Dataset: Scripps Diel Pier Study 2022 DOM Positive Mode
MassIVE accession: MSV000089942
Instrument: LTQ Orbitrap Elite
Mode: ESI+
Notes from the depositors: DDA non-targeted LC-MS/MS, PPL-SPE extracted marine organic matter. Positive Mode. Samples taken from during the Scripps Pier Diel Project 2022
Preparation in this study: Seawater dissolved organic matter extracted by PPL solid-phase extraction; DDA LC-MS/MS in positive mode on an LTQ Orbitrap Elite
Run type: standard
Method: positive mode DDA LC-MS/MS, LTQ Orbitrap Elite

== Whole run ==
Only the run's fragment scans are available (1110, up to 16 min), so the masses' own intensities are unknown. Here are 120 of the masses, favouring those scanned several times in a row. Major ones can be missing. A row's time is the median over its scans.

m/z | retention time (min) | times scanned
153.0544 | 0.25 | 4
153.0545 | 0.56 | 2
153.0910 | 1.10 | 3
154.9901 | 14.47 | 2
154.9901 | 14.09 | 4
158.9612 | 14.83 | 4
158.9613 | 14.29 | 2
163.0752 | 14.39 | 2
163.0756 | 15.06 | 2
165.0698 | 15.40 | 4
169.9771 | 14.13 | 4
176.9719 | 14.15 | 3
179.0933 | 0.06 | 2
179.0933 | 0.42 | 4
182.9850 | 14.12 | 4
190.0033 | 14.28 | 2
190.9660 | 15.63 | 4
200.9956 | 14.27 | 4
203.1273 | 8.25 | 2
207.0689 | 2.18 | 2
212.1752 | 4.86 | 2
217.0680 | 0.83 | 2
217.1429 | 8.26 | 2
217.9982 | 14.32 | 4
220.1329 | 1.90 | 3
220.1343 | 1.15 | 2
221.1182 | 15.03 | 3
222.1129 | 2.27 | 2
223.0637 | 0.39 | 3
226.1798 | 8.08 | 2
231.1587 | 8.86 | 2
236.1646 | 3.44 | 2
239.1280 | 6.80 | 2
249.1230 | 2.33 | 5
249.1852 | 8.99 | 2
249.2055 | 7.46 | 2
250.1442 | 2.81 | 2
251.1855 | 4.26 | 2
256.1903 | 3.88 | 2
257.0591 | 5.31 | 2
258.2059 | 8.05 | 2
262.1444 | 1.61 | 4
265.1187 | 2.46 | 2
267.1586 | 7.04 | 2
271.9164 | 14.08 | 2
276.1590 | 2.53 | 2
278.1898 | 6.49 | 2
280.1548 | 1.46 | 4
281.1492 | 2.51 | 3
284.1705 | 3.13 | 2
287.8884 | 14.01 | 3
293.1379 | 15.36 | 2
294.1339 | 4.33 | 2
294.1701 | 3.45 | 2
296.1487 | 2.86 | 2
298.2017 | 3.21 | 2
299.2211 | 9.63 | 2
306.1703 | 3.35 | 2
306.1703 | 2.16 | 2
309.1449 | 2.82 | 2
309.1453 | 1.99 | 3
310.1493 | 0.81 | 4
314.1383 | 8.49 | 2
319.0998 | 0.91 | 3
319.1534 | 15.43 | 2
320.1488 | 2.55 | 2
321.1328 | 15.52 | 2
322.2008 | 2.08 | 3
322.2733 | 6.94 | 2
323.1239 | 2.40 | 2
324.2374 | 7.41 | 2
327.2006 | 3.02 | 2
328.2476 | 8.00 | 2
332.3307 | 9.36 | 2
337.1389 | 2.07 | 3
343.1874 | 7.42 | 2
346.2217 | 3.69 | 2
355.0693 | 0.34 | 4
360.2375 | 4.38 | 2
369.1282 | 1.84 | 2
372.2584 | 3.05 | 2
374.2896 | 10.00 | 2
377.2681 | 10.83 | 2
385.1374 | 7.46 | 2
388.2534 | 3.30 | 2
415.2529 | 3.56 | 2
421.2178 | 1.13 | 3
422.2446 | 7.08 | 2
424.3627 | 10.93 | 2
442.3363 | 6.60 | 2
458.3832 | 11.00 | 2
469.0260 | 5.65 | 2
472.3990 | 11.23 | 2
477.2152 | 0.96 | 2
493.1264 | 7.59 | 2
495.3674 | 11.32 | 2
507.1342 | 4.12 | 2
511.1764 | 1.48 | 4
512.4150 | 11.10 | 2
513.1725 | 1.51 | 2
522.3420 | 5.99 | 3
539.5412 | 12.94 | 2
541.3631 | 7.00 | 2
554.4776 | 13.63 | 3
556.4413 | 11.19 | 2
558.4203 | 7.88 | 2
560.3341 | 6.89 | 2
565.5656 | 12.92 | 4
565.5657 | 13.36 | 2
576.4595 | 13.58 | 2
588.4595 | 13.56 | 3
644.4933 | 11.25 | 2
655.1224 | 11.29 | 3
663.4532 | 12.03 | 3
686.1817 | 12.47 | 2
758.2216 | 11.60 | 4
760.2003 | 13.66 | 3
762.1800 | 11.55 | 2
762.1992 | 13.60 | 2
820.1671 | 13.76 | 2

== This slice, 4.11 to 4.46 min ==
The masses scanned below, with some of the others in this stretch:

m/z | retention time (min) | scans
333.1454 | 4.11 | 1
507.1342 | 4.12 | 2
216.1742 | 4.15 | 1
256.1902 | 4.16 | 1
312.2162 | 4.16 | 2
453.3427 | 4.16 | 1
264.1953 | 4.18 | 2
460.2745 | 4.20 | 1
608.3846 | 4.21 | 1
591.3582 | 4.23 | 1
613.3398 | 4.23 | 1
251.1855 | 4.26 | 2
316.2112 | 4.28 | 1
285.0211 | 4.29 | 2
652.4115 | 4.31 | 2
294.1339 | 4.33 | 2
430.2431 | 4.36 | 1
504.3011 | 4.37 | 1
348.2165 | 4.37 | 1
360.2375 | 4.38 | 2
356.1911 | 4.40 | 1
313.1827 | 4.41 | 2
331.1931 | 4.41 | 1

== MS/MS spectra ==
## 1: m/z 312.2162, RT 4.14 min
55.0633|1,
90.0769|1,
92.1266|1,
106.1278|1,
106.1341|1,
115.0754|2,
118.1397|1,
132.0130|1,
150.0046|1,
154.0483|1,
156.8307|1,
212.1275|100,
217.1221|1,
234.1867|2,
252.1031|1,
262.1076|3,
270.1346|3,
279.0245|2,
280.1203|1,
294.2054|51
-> Mass differences fit H2O to 294.2054. Formula candidates: C17H30NO4+ 0.96. If right, neutral C17H29NO4, [M+H]+. Under C17H30NO4+: assigned product ions: 294.2054 C17H28NO3+, 212.1275 C11H18NO3+. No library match.

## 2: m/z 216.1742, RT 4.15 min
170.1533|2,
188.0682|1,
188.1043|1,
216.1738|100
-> Ion formula probably C15H22N+.

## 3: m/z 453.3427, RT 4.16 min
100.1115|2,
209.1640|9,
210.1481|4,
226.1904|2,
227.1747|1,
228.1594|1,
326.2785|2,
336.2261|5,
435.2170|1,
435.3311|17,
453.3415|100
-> Composition C24H45N4O4+; not identified further. (p = 1.00). Class: Lactams.
Annotated peaks: m/z 100.1115 C6H14N+; m/z 209.1640 C12H21N2O+; m/z 210.1481 C12H20NO2+; m/z 226.1904 C12H24N3O+; m/z 326.2785 C18H36N3O2+ loss of C6H9NO2; m/z 336.2261 C18H30N3O3+ loss of C6H15NO; m/z 435.3311 C24H43N4O3+ loss of H2O; m/z 453.3415 C24H45N4O4+ precursor

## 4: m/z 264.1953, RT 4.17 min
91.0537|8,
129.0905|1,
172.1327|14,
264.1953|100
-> C16H26NO2+; most likely C16H26NO2 as [M]+. No structure assigned. (p = 0.93).
Annotated peaks: m/z 91.0537 C7H7+ loss of C9H19NO2; m/z 129.0905 C7H13O2+ loss of C9H13N; m/z 172.1327 C9H18NO2+ loss of C7H8; m/z 264.1953 C16H26NO2+ precursor
Ranked candidates: COC(=O)CCCCC[N+](C)(C)Cc1ccccc1 as [M]+ (in silico): 21%; methyl 6-[benzyl(ethyl)amino]hexanoate, CCN(CCCCCC(=O)OC)Cc1ccccc1 as [M+H]+: 9%; not listed: 70%

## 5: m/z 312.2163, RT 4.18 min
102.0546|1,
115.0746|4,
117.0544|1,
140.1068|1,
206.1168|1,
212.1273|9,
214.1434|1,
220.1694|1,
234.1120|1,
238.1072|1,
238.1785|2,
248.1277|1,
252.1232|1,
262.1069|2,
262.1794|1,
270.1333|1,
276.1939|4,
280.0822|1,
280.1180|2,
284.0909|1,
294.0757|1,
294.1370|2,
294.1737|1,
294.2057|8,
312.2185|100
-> Mass differences fit H2O to 294.2057, 2 H2O to 276.1939. Formula candidates: C17H30NO4+ 0.96. If right, neutral C17H29NO4, [M+H]+. Under C17H30NO4+: peaks explained: 294.2057 C17H28NO3+, 276.1939 C17H26NO2+, 262.1794 C16H24NO2+, 238.1785 C14H24NO2+, 220.1694 C14H22NO+, 214.1434 C11H20NO3+, 212.1273 C11H18NO3+, 140.1068 C8H14NO+, 117.0544 C5H9O3+, 115.0746 C6H11O2+, 102.0546 C4H8NO2+. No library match.

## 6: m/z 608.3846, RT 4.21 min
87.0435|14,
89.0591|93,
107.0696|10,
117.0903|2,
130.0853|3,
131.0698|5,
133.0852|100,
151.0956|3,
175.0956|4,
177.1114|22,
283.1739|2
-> HO-PEG13-OH, OCCOCCOCCOCCOCCOCCOCCOCCOCCOCCOCCOCCOCCO; C26H54O14, [M+NH4]+. No standard was run. (p = 0.97). Class: Organooxygen compounds.
Annotated peaks: m/z 87.0435 C4H7O2+; m/z 89.0591 C4H9O2+ (piece *CCOCCO); m/z 107.0696 C4H11O3+ (piece *OCCOCCO); m/z 131.0698 C6H11O3+; m/z 133.0852 C6H13O3+ (piece *CCOCCOCCO); m/z 177.1114 C8H17O4+ (piece *CCOCCOCCOCCO)
Ranked candidates for C26H54O14 [M+NH4]+: HO-PEG13-OH, OCCOCCOCCOCCOCCOCCOCCOCCOCCOCCOCCOCCOCCO: 97%; not listed: 3%

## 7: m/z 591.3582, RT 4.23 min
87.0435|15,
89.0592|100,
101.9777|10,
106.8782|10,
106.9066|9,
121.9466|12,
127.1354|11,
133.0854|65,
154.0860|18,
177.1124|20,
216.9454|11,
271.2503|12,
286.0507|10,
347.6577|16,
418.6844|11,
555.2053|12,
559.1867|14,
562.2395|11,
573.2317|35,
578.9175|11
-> Comes out with scan 6, and together they fit one molecule, C26H54O14, as [M+NH4]+ there and [M+H]+ here. Likely HO-PEG13-OH, OCCOCCOCCOCCOCCOCCOCCOCCOCCOCCOCCOCCOCCO (C26H54O14, [M+H]+). (p = 0.81). Class: Organooxygen compounds.
Annotated peaks: m/z 87.0435 C4H7O2+; m/z 89.0592 C4H9O2+ (piece *CCOCCO); m/z 133.0854 C6H13O3+ (piece *CCOCCOCCO)
Ranked candidates for C26H54O14 [M+H]+: HO-PEG13-OH, OCCOCCOCCOCCOCCOCCOCCOCCOCCOCCOCCOCCOCCO: 81%; not listed: 19%

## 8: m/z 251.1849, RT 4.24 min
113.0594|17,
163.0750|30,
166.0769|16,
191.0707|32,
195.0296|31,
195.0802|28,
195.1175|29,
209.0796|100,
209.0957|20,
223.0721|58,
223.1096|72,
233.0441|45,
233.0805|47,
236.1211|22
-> Ion formula probably C12H27O5+. This spectrum alone may not be enough to confirm it.

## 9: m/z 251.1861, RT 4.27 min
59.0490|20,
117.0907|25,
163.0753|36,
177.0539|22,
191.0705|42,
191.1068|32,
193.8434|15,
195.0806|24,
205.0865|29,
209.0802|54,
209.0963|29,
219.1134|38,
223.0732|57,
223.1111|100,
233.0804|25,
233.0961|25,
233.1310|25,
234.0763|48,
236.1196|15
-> Fragments with one fitting formula: 117.0907 C6H13O2+, 59.0490 C3H7O+. No confident formula. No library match.

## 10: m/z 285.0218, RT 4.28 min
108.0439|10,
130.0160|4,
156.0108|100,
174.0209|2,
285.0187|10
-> Likely Sulfachloropyridazine, Nc1ccc(S(=O)(=O)Nc2ccc(Cl)nn2)cc1 (C10H9ClN4O2S, [M+H]+). (p = 0.89). Class: Benzene and substituted derivatives.
Annotated peaks: m/z 108.0439 C6H6NO+ loss of C4H4ClN3OS; m/z 156.0108 C6H6NO2S+ (piece *S(=O)(=O)c1ccc(N)cc1); m/z 285.0187 C10H10ClN4O2S+ precursor
Ranked candidates for C10H9ClN4O2S [M+H]+: Sulfachloropyridazine, Nc1ccc(S(=O)(=O)Nc2ccc(Cl)nn2)cc1: 89%; Sulfaclozine, Nc1ccc(S(=O)(=O)Nc2cncc(Cl)n2)cc1: 4%; not listed: 7%

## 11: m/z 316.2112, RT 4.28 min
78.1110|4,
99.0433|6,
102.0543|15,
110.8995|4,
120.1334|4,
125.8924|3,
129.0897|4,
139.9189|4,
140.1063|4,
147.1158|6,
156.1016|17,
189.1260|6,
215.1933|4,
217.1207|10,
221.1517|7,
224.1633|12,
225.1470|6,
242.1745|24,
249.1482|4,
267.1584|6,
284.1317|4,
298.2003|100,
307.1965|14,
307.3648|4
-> Composition C16H30NO5+; not identified further. (p = 0.98).
Annotated peaks: m/z 99.0433 C5H7O2+; m/z 102.0543 C4H8NO2+; m/z 140.1063 C8H14NO+ loss of C8H16O4; m/z 147.1158 C11H15+; m/z 156.1016 C8H14NO2+ loss of C8H16O3; m/z 189.1260 C13H17O+; m/z 217.1207 C14H17O2+; m/z 221.1517 C14H21O2+; m/z 224.1633 C13H22NO2+ loss of C3H8O3; m/z 225.1470 C13H21O3+ loss of C3H9NO2; m/z 242.1745 C13H24NO3+ loss of C3H6O2; m/z 249.1482 C15H21O3+; m/z 267.1584 C15H23O4+; m/z 298.2003 C16H28NO4+ loss of H2O

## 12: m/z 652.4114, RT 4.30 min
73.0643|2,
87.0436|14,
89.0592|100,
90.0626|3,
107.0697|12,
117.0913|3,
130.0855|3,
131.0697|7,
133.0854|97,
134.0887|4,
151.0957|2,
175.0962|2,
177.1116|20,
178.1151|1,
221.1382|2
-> Tentative: HO-PEG14-OH (C28H58O15, [M+NH4]+), C(COCCOCCOCCOCCO)OCCOCCOCCOCCOCCOCCOCCOCCOCCO, or a close isomer.
Annotated peaks: m/z 73.0643 C4H9O+; m/z 87.0436 C4H7O2+; m/z 89.0592 C4H9O2+; m/z 117.0913 C6H13O2+; m/z 131.0697 C6H11O3+; m/z 133.0854 C6H13O3+; m/z 175.0962 C8H15O4+; m/z 177.1116 C8H17O4+; m/z 221.1382 C10H21O5+

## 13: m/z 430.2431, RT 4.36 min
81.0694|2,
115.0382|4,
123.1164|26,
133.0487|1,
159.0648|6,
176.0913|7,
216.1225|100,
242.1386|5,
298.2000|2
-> Likely COC(=O)CCC(=O)OCCN1C(C)(C)CC(OC(=O)CCC(=O)OC)CC1(C)C (C21H35NO8, [M+H]+). (p = 0.77). Class: Carboxylic acids and derivatives.
Annotated peaks: m/z 123.1164 C9H15+; m/z 159.0648 C7H11O4+ (piece *CCOC(=O)CCC(=O)OC); m/z 176.0913 C7H14NO4+; m/z 216.1225 C10H18NO4+
Ranked candidates for C21H35NO8 [M+H]+: COC(=O)CCC(=O)OCCN1C(C)(C)CC(OC(=O)CCC(=O)OC)CC1(C)C: 77%; not listed: 23%

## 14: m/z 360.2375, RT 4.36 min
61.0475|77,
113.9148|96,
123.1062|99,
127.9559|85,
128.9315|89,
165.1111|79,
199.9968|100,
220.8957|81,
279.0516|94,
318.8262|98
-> Composition C18H34NO6+; not identified further. A better scan would help confirm this.

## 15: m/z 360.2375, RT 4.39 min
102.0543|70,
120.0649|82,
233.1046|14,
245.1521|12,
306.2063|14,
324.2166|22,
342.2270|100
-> C18H34NO6+; most likely C18H33NO6 as [M+H]+. No structure assigned. (p = 0.96).
Annotated peaks: m/z 102.0543 C4H8NO2+; m/z 120.0649 C4H10NO3+; m/z 245.1521 C16H21O2+; m/z 324.2166 C18H30NO4+ loss of 2 H2O; m/z 342.2270 C18H32NO5+ loss of H2O
Ranked candidates for C18H33NO6 [M+H]+: CC(O)C(NC(=O)CCCCCCCCCCCCC(=O)O)C(=O)O (in silico): 11%; not listed: 89%

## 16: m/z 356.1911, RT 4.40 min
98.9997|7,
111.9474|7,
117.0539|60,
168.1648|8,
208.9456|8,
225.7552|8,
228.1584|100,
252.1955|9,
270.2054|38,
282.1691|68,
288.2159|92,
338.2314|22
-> Composition C14H30NO9+; not identified further. A better scan would help confirm this.

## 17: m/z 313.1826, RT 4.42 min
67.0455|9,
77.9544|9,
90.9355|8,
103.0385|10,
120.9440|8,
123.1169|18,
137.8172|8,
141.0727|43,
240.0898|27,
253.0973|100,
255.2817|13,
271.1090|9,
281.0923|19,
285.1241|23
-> Fragments with one fitting formula: 123.1169 C9H15+, 103.0385 C4H7O3+. No confident formula. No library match.

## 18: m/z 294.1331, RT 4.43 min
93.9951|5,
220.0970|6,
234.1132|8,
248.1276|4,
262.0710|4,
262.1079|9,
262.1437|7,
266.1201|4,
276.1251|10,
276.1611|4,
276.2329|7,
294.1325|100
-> Ion formula probably C15H20NO5+.

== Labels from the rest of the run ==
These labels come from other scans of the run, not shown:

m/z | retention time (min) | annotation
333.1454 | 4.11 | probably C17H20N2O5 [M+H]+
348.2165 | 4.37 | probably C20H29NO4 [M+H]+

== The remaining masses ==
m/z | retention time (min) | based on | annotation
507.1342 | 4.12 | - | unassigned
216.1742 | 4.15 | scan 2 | tentatively C15H22N+
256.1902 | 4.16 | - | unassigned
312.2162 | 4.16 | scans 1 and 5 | unassigned
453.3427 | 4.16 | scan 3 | C24H45N4O4+
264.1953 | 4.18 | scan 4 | probably C16H26NO2 [M]+
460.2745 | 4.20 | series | likely an ethoxylated polymer, in a series with steps of C2H4O
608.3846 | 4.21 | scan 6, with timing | probably [M+NH4]+ of the molecule that gives 591.3582 (likely HO-PEG13-OH), usually a lab contaminant
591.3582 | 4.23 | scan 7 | likely HO-PEG13-OH, C26H54O14 [M+H]+, usually a lab contaminant
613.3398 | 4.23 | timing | probably [M+Na]+ of the molecule that gives 591.3582 (likely HO-PEG13-OH), usually a lab contaminant
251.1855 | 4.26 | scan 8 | tentatively C12H27O5+
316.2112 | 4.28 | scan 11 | C16H30NO5+
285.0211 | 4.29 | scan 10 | likely Sulfachloropyridazine, C10H9ClN4O2S [M+H]+, often an added standard
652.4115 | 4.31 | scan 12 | tentatively HO-PEG14-OH or an isomer, C28H58O15 [M+NH4]+, usually a lab contaminant
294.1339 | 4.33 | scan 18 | tentatively C15H20NO5+
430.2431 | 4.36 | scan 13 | likely COC(=O)CCC(=O)OCCN1C(C)(C)CC(OC(=O)CCC(=O)OC)CC1(C)C, C21H35NO8 [M+H]+, usually a lab contaminant
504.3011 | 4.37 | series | likely an ethoxylated polymer, in a series with steps of C2H4O
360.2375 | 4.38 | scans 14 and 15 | probably C18H33NO6 [M+H]+
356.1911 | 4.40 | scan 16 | probably C14H30NO9+
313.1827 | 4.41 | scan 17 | unassigned
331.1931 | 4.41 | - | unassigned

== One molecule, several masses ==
- At 4.23 min, 3 masses probably come from one molecule, likely HO-PEG13-OH (C26H54O14), usually a lab contaminant: 591.3582 [M+H]+, 613.3398 [M+Na]+ and 608.3846 [M+NH4]+.